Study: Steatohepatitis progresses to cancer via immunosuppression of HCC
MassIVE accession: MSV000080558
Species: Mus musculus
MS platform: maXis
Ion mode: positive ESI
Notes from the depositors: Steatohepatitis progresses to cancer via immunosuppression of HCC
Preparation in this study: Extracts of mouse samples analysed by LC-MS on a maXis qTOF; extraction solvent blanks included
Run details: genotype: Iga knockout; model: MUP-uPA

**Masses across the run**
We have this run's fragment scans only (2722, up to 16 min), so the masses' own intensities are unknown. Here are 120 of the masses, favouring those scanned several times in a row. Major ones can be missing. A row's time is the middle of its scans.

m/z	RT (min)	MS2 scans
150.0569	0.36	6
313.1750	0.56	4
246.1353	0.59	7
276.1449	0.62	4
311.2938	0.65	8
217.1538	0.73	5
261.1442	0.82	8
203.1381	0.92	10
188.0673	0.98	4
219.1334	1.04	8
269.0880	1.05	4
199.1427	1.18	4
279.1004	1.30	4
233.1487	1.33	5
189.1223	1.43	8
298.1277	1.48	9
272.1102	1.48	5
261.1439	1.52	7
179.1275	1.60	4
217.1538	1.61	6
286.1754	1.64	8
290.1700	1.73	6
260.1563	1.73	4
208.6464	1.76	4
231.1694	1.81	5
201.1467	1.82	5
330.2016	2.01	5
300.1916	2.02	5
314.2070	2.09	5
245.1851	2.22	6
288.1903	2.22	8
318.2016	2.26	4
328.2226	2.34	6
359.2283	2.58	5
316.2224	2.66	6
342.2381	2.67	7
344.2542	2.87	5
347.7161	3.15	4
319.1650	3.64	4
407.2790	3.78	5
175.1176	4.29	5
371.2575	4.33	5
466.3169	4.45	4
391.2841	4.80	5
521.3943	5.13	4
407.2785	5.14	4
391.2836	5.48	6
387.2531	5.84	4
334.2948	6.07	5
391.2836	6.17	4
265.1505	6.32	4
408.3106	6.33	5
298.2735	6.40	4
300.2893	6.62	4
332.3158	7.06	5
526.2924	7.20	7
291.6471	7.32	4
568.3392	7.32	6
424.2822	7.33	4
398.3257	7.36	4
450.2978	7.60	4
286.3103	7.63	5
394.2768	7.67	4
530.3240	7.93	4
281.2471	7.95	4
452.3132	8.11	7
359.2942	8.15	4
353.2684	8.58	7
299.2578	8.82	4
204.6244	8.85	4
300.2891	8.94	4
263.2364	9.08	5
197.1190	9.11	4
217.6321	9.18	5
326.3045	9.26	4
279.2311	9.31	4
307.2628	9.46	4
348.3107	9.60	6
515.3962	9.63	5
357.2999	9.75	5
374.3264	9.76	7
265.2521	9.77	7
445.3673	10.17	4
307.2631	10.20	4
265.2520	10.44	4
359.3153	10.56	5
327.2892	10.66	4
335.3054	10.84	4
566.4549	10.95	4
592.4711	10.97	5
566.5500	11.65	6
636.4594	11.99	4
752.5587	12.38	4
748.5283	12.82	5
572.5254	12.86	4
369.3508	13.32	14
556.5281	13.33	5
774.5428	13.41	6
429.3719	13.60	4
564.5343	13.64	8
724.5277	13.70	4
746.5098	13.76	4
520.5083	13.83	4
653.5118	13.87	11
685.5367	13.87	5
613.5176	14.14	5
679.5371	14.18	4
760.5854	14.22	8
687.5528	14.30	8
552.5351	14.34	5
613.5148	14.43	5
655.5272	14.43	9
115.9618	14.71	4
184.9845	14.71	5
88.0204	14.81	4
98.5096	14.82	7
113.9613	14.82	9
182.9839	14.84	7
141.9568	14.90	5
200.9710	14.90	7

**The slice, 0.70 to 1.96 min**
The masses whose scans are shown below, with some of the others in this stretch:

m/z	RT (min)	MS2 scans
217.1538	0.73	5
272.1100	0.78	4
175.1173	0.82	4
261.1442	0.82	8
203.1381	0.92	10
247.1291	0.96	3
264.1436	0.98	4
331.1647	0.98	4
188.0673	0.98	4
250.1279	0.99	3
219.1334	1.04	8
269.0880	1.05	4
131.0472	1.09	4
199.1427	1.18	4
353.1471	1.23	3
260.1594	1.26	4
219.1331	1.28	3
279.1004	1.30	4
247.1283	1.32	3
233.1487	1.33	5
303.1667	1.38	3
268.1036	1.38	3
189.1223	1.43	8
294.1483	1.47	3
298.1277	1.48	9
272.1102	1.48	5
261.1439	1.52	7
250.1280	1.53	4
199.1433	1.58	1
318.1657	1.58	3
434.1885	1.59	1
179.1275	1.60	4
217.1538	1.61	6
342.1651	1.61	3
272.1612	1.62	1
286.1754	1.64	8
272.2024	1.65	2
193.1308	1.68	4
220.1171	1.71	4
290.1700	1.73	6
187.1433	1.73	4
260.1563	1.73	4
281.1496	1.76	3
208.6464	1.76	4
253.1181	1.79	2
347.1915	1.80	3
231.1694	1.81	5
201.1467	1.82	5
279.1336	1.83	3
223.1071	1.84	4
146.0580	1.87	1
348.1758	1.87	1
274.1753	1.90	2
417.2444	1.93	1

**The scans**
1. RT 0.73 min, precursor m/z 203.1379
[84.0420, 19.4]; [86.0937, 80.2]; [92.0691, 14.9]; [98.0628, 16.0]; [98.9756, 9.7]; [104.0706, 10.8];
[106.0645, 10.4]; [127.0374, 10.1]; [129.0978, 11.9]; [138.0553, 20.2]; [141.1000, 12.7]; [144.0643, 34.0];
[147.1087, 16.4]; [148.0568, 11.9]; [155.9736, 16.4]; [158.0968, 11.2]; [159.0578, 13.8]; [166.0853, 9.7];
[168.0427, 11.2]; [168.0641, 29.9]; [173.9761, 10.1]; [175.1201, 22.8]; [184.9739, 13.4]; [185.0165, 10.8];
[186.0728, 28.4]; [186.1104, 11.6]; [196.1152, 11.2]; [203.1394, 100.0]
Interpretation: Composition C9H19N2O3+; not identified further. This scan alone may not settle the call. Some main peaks are unassigned, so the spectrum may be mixed.

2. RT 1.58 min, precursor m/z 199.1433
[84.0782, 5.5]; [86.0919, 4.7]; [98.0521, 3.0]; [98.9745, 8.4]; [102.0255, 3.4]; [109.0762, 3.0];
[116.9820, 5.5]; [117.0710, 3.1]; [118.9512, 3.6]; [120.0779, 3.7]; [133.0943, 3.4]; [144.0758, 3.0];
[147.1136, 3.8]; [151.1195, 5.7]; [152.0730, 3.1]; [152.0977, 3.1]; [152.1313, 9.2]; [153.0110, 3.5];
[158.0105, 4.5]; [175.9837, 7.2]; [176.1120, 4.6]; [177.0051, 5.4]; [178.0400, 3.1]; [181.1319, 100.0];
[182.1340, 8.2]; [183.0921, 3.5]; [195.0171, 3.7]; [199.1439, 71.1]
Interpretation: C10H19N2O2+; most likely C10H18N2O2 as [M+H]+. No structure assigned. Estimated probability 0.78.
Fragment ions:
181.1319: C10H17N2O+ (H2O lost)
199.1439: C10H19N2O2+ precursor

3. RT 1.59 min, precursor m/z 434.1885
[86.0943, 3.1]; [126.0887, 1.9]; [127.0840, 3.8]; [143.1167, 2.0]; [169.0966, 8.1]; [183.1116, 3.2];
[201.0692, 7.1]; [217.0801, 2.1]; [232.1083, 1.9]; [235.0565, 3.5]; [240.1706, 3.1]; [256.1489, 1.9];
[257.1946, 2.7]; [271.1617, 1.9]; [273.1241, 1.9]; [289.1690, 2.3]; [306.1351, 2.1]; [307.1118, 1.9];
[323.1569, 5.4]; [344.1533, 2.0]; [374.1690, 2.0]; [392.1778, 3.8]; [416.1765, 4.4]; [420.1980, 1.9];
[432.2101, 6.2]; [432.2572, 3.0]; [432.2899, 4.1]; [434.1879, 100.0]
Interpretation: C17H32N5O4S2+; most likely C17H31N5O4S2 as [M+H]+. No structure assigned. This scan alone may not settle the call. Estimated probability 0.77.
Fragment ions:
143.1167: C7H15N2O+
169.0966: C8H13N2O2+
183.1116: C9H15N2O2+
217.0801: C6H11N5O4+•
240.1706: C12H22N3O2+
271.1617: C11H21N5O3+•
289.1690: C12H25N4O2S+
323.1569: C12H27N4O2S2+
344.1533: C17H22N5OS+
392.1778: C15H30N5O3S2+ (C2H2O lost)
416.1765: C17H30N5O3S2+ (H2O lost)
434.1879: C17H32N5O4S2+ precursor

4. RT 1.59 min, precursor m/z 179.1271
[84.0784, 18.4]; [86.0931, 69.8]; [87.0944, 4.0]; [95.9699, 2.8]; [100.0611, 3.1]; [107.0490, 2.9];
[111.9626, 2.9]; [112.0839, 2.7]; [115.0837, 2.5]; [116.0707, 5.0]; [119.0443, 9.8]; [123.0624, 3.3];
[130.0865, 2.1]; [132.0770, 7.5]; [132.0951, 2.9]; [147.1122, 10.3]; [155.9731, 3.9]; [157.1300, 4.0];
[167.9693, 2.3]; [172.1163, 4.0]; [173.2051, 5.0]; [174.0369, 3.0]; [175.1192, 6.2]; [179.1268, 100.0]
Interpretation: Fragments with one fitting formula: 147.1122 C6H15N2O2+. No confident formula. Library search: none.

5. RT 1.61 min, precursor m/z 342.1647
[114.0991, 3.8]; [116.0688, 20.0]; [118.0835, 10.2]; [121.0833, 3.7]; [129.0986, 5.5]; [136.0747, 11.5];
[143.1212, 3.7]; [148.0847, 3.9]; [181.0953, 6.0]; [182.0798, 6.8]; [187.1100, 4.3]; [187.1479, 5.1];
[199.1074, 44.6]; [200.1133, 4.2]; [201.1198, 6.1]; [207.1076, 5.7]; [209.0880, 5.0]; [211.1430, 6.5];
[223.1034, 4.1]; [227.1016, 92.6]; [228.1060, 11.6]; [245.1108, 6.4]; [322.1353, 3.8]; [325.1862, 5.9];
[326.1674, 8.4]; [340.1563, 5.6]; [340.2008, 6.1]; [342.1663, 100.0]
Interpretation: C15H24N3O6+; most likely C15H23N3O6 as [M+H]+. No structure assigned. This scan alone may not settle the call. Estimated probability 0.82.
Fragment ions:
136.0747: C8H10NO+
182.0798: C9H12NO3+
187.1479: C14H19+
199.1074: C9H15N2O3+
211.1430: C11H19N2O2+
227.1016: C10H15N2O4+
342.1663: C15H24N3O6+ precursor

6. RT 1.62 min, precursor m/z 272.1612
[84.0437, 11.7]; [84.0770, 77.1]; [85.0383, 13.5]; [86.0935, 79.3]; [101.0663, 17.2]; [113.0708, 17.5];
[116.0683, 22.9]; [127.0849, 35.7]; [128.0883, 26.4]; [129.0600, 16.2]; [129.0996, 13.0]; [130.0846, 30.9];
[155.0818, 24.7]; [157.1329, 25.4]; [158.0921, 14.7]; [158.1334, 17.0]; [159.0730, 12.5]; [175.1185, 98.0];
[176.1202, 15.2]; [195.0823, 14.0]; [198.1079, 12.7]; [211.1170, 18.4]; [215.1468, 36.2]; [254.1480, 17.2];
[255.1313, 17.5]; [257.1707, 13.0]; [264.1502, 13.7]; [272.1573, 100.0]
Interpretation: Tentative composition C12H22N3O4+. This scan alone may not settle the call.

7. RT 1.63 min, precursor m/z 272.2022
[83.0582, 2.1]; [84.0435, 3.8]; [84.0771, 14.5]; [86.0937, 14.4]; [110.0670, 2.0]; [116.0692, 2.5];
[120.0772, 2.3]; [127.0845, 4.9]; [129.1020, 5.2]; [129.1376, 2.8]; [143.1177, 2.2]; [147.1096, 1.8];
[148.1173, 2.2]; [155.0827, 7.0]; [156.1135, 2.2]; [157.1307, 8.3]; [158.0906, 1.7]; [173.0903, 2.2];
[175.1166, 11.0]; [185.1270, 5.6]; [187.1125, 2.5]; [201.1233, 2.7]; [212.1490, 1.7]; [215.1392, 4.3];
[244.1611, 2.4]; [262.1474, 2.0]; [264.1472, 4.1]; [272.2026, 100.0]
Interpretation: Fragments with one fitting formula: 84.0435 C4H6NO+. No confident formula. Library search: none.

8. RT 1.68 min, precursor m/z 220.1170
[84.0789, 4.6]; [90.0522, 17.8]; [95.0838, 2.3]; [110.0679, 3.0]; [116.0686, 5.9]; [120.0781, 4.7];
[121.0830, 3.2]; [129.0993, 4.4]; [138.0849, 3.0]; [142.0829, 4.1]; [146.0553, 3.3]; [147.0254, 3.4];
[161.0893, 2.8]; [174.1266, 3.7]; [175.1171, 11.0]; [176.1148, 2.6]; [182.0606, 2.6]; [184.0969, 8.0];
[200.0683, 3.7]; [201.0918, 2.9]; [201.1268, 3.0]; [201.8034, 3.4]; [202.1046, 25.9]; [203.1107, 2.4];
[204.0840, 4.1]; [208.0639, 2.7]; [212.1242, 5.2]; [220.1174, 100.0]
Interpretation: Tentative composition C9H18NO5+.

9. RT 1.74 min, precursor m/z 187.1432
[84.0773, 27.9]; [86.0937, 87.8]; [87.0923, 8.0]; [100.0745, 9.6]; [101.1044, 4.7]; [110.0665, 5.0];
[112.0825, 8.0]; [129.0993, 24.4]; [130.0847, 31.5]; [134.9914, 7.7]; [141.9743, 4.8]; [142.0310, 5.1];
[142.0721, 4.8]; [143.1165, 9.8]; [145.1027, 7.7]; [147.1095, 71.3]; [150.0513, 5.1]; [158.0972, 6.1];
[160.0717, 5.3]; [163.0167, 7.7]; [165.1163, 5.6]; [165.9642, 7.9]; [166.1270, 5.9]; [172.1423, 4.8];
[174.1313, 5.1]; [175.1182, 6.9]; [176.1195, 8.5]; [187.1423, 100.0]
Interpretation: Composition C9H19N2O2+; not identified further. This scan alone may not settle the call. Some main peaks are unassigned, so the spectrum may be mixed.

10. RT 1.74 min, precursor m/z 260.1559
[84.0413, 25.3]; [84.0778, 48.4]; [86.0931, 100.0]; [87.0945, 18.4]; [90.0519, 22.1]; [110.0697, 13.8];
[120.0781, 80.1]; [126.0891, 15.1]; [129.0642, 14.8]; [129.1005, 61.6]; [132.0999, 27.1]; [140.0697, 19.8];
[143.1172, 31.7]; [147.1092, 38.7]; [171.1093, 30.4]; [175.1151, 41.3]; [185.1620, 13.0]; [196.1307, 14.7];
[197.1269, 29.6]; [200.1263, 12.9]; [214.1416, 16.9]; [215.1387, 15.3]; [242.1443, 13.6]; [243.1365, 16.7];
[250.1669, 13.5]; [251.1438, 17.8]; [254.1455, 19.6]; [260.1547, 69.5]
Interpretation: Mass differences fit H2O to 242.1443. No confident formula. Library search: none.

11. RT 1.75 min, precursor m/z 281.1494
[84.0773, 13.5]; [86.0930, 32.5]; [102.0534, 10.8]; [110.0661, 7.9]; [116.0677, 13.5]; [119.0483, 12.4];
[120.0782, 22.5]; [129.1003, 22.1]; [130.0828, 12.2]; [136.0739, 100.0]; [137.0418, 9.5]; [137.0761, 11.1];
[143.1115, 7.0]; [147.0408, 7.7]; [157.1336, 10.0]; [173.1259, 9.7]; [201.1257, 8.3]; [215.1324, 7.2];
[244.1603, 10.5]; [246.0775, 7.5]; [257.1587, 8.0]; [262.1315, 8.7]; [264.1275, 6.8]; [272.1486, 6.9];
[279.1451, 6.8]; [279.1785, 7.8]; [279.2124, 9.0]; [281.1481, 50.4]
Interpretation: Composition C14H21N2O4+; not identified further.

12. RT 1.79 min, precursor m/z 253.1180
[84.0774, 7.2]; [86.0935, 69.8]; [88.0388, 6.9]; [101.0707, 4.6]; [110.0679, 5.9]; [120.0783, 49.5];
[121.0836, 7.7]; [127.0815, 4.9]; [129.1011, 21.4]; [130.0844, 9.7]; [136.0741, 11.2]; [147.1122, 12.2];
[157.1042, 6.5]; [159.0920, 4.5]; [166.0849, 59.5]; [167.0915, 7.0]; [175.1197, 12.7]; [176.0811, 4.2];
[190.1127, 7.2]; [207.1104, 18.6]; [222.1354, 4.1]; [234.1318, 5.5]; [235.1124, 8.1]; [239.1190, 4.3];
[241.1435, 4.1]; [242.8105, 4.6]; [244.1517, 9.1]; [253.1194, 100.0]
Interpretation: Fragments with one fitting formula: 147.1122 C6H15N2O2+, 101.0707 C4H9N2O+, 88.0388 C3H6NO2+. No confident formula. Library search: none.

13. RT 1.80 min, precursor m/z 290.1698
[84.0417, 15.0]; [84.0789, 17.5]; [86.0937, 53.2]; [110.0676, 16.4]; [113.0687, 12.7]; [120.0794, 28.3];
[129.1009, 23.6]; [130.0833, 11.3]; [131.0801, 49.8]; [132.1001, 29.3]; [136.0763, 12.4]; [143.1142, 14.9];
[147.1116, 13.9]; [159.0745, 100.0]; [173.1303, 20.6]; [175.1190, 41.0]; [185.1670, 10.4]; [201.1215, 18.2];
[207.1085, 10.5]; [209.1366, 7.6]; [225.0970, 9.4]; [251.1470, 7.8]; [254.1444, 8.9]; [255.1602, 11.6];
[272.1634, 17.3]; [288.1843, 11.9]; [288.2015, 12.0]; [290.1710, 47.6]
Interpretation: Composition C12H24N3O5+; not identified further. This scan alone may not settle the call.

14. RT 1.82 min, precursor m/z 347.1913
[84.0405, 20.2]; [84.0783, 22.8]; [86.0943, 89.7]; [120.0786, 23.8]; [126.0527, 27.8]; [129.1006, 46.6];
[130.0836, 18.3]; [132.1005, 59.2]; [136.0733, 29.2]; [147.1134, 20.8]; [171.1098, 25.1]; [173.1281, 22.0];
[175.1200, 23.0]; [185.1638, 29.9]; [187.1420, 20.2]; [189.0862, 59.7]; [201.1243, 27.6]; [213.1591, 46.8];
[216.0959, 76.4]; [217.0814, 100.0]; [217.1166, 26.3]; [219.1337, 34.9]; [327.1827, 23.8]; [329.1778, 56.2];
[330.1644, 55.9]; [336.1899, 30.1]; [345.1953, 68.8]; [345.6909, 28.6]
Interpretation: Mass differences fit NH3 to 330.1644. No confident formula. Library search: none.

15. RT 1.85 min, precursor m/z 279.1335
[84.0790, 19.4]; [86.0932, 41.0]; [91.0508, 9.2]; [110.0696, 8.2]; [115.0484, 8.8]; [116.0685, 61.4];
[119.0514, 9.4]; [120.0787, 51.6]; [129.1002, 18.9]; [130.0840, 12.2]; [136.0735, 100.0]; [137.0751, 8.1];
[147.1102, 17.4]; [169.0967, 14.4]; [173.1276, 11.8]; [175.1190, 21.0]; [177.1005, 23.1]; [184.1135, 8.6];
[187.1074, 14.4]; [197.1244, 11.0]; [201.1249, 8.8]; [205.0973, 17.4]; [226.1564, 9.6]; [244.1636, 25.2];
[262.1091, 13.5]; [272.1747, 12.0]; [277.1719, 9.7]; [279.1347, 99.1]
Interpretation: Composition C14H19N2O4+; not identified further. This scan alone may not settle the call.

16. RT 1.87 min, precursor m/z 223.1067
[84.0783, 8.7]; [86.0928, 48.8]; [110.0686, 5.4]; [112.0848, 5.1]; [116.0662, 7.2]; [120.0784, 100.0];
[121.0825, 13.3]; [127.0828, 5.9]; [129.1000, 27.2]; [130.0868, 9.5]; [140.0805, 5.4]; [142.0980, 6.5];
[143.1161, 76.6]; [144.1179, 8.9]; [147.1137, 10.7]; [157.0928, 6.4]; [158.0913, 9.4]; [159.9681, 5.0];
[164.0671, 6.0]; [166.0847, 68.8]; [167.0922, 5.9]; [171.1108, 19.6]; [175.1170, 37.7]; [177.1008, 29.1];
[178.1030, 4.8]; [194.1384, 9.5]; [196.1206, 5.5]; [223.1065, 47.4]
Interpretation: Composition C11H15N2O3+; not identified further. This scan alone may not settle the call.

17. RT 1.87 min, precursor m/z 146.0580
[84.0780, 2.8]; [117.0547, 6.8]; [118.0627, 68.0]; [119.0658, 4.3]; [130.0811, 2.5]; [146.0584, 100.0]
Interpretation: Mass differences fit CO to 118.0627. Fragments with one fitting formula: 117.0547 C5H9O3+. No confident formula. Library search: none.

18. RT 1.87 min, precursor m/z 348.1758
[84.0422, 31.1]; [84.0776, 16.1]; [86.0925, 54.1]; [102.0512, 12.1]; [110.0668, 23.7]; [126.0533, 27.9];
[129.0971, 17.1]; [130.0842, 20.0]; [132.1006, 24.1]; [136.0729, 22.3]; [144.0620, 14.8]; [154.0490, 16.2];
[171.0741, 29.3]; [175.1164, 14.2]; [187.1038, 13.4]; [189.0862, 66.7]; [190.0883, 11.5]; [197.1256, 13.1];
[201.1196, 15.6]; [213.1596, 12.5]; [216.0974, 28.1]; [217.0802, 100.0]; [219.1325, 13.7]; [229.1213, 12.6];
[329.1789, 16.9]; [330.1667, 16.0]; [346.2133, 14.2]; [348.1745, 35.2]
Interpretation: Tentative composition C14H26N3O7+. This scan alone may not settle the call.

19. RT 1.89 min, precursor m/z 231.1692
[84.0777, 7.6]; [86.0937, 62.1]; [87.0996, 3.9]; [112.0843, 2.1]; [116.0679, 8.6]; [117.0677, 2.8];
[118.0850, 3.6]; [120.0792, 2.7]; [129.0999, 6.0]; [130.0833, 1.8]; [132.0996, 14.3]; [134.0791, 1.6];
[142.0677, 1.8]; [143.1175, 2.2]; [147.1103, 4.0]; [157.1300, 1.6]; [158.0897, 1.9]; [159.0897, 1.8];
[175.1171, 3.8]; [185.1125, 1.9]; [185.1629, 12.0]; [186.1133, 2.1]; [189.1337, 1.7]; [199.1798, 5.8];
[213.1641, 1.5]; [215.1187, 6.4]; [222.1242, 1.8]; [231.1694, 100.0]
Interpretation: Composition C11H23N2O3+; not identified further. This scan alone may not settle the call.

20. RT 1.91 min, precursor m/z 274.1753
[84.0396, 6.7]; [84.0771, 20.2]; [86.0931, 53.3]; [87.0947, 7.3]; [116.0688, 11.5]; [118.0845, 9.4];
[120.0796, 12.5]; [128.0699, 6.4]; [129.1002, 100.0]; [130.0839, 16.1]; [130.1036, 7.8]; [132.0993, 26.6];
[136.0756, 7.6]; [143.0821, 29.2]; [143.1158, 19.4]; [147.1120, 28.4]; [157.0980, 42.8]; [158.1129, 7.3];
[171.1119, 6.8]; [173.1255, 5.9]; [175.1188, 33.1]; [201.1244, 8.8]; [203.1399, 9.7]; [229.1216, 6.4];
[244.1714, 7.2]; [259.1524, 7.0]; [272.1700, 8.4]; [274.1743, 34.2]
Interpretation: Composition C12H24N3O4+; not identified further. This scan alone may not settle the call.

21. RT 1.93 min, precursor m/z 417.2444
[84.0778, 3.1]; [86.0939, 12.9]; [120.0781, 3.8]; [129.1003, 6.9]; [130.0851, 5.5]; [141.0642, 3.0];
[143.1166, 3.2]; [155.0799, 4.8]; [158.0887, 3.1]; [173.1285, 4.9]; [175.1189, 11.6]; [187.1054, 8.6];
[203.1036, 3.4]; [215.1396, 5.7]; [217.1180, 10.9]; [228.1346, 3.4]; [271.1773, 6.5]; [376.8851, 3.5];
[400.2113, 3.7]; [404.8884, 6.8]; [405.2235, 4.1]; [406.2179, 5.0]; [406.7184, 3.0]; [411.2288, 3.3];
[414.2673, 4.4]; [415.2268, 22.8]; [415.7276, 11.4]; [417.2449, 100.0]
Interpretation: Tentative composition C17H33N6O6+. This scan alone may not settle the call.

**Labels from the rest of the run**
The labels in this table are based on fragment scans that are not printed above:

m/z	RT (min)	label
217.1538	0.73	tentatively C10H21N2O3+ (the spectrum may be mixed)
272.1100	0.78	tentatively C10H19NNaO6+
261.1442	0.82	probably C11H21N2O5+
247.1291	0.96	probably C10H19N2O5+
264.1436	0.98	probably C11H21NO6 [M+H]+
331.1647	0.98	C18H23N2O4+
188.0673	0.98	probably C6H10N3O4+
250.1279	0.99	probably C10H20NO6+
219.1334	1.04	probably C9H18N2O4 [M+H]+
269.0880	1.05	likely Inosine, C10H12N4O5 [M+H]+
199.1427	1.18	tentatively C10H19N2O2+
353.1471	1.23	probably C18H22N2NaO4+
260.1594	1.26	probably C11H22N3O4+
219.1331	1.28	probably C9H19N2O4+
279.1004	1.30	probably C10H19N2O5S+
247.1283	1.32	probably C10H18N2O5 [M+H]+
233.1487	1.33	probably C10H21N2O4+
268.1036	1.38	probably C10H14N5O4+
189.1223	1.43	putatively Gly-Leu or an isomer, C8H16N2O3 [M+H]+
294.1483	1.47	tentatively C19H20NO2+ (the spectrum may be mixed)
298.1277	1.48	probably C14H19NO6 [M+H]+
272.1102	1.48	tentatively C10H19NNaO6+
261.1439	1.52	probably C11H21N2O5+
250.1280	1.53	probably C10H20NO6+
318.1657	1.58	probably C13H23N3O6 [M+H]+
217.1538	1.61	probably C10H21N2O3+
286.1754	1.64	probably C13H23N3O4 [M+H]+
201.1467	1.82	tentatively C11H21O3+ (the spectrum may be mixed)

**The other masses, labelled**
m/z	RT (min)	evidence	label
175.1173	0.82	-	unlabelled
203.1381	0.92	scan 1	probably C9H19N2O3+ (the spectrum may be mixed)
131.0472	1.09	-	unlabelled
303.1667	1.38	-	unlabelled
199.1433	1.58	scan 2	probably C10H18N2O2 [M+H]+
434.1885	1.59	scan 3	probably C17H31N5O4S2 [M+H]+
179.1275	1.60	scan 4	unlabelled
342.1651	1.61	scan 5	probably C15H23N3O6 [M+H]+
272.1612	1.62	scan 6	tentatively C12H22N3O4+
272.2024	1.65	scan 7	unlabelled
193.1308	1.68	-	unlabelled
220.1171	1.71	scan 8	tentatively C9H18NO5+
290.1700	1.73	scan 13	probably C12H24N3O5+
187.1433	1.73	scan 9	probably C9H19N2O2+ (the spectrum may be mixed)
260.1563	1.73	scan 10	unlabelled
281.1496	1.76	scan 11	probably C14H21N2O4+
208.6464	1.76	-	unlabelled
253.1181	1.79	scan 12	unlabelled
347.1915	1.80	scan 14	unlabelled
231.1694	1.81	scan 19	probably C11H23N2O3+
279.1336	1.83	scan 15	probably C14H19N2O4+
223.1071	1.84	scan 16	probably C11H15N2O3+
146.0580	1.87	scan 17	unlabelled
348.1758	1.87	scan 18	tentatively C14H26N3O7+
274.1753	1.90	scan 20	probably C12H24N3O4+
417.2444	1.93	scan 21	tentatively C17H33N6O6+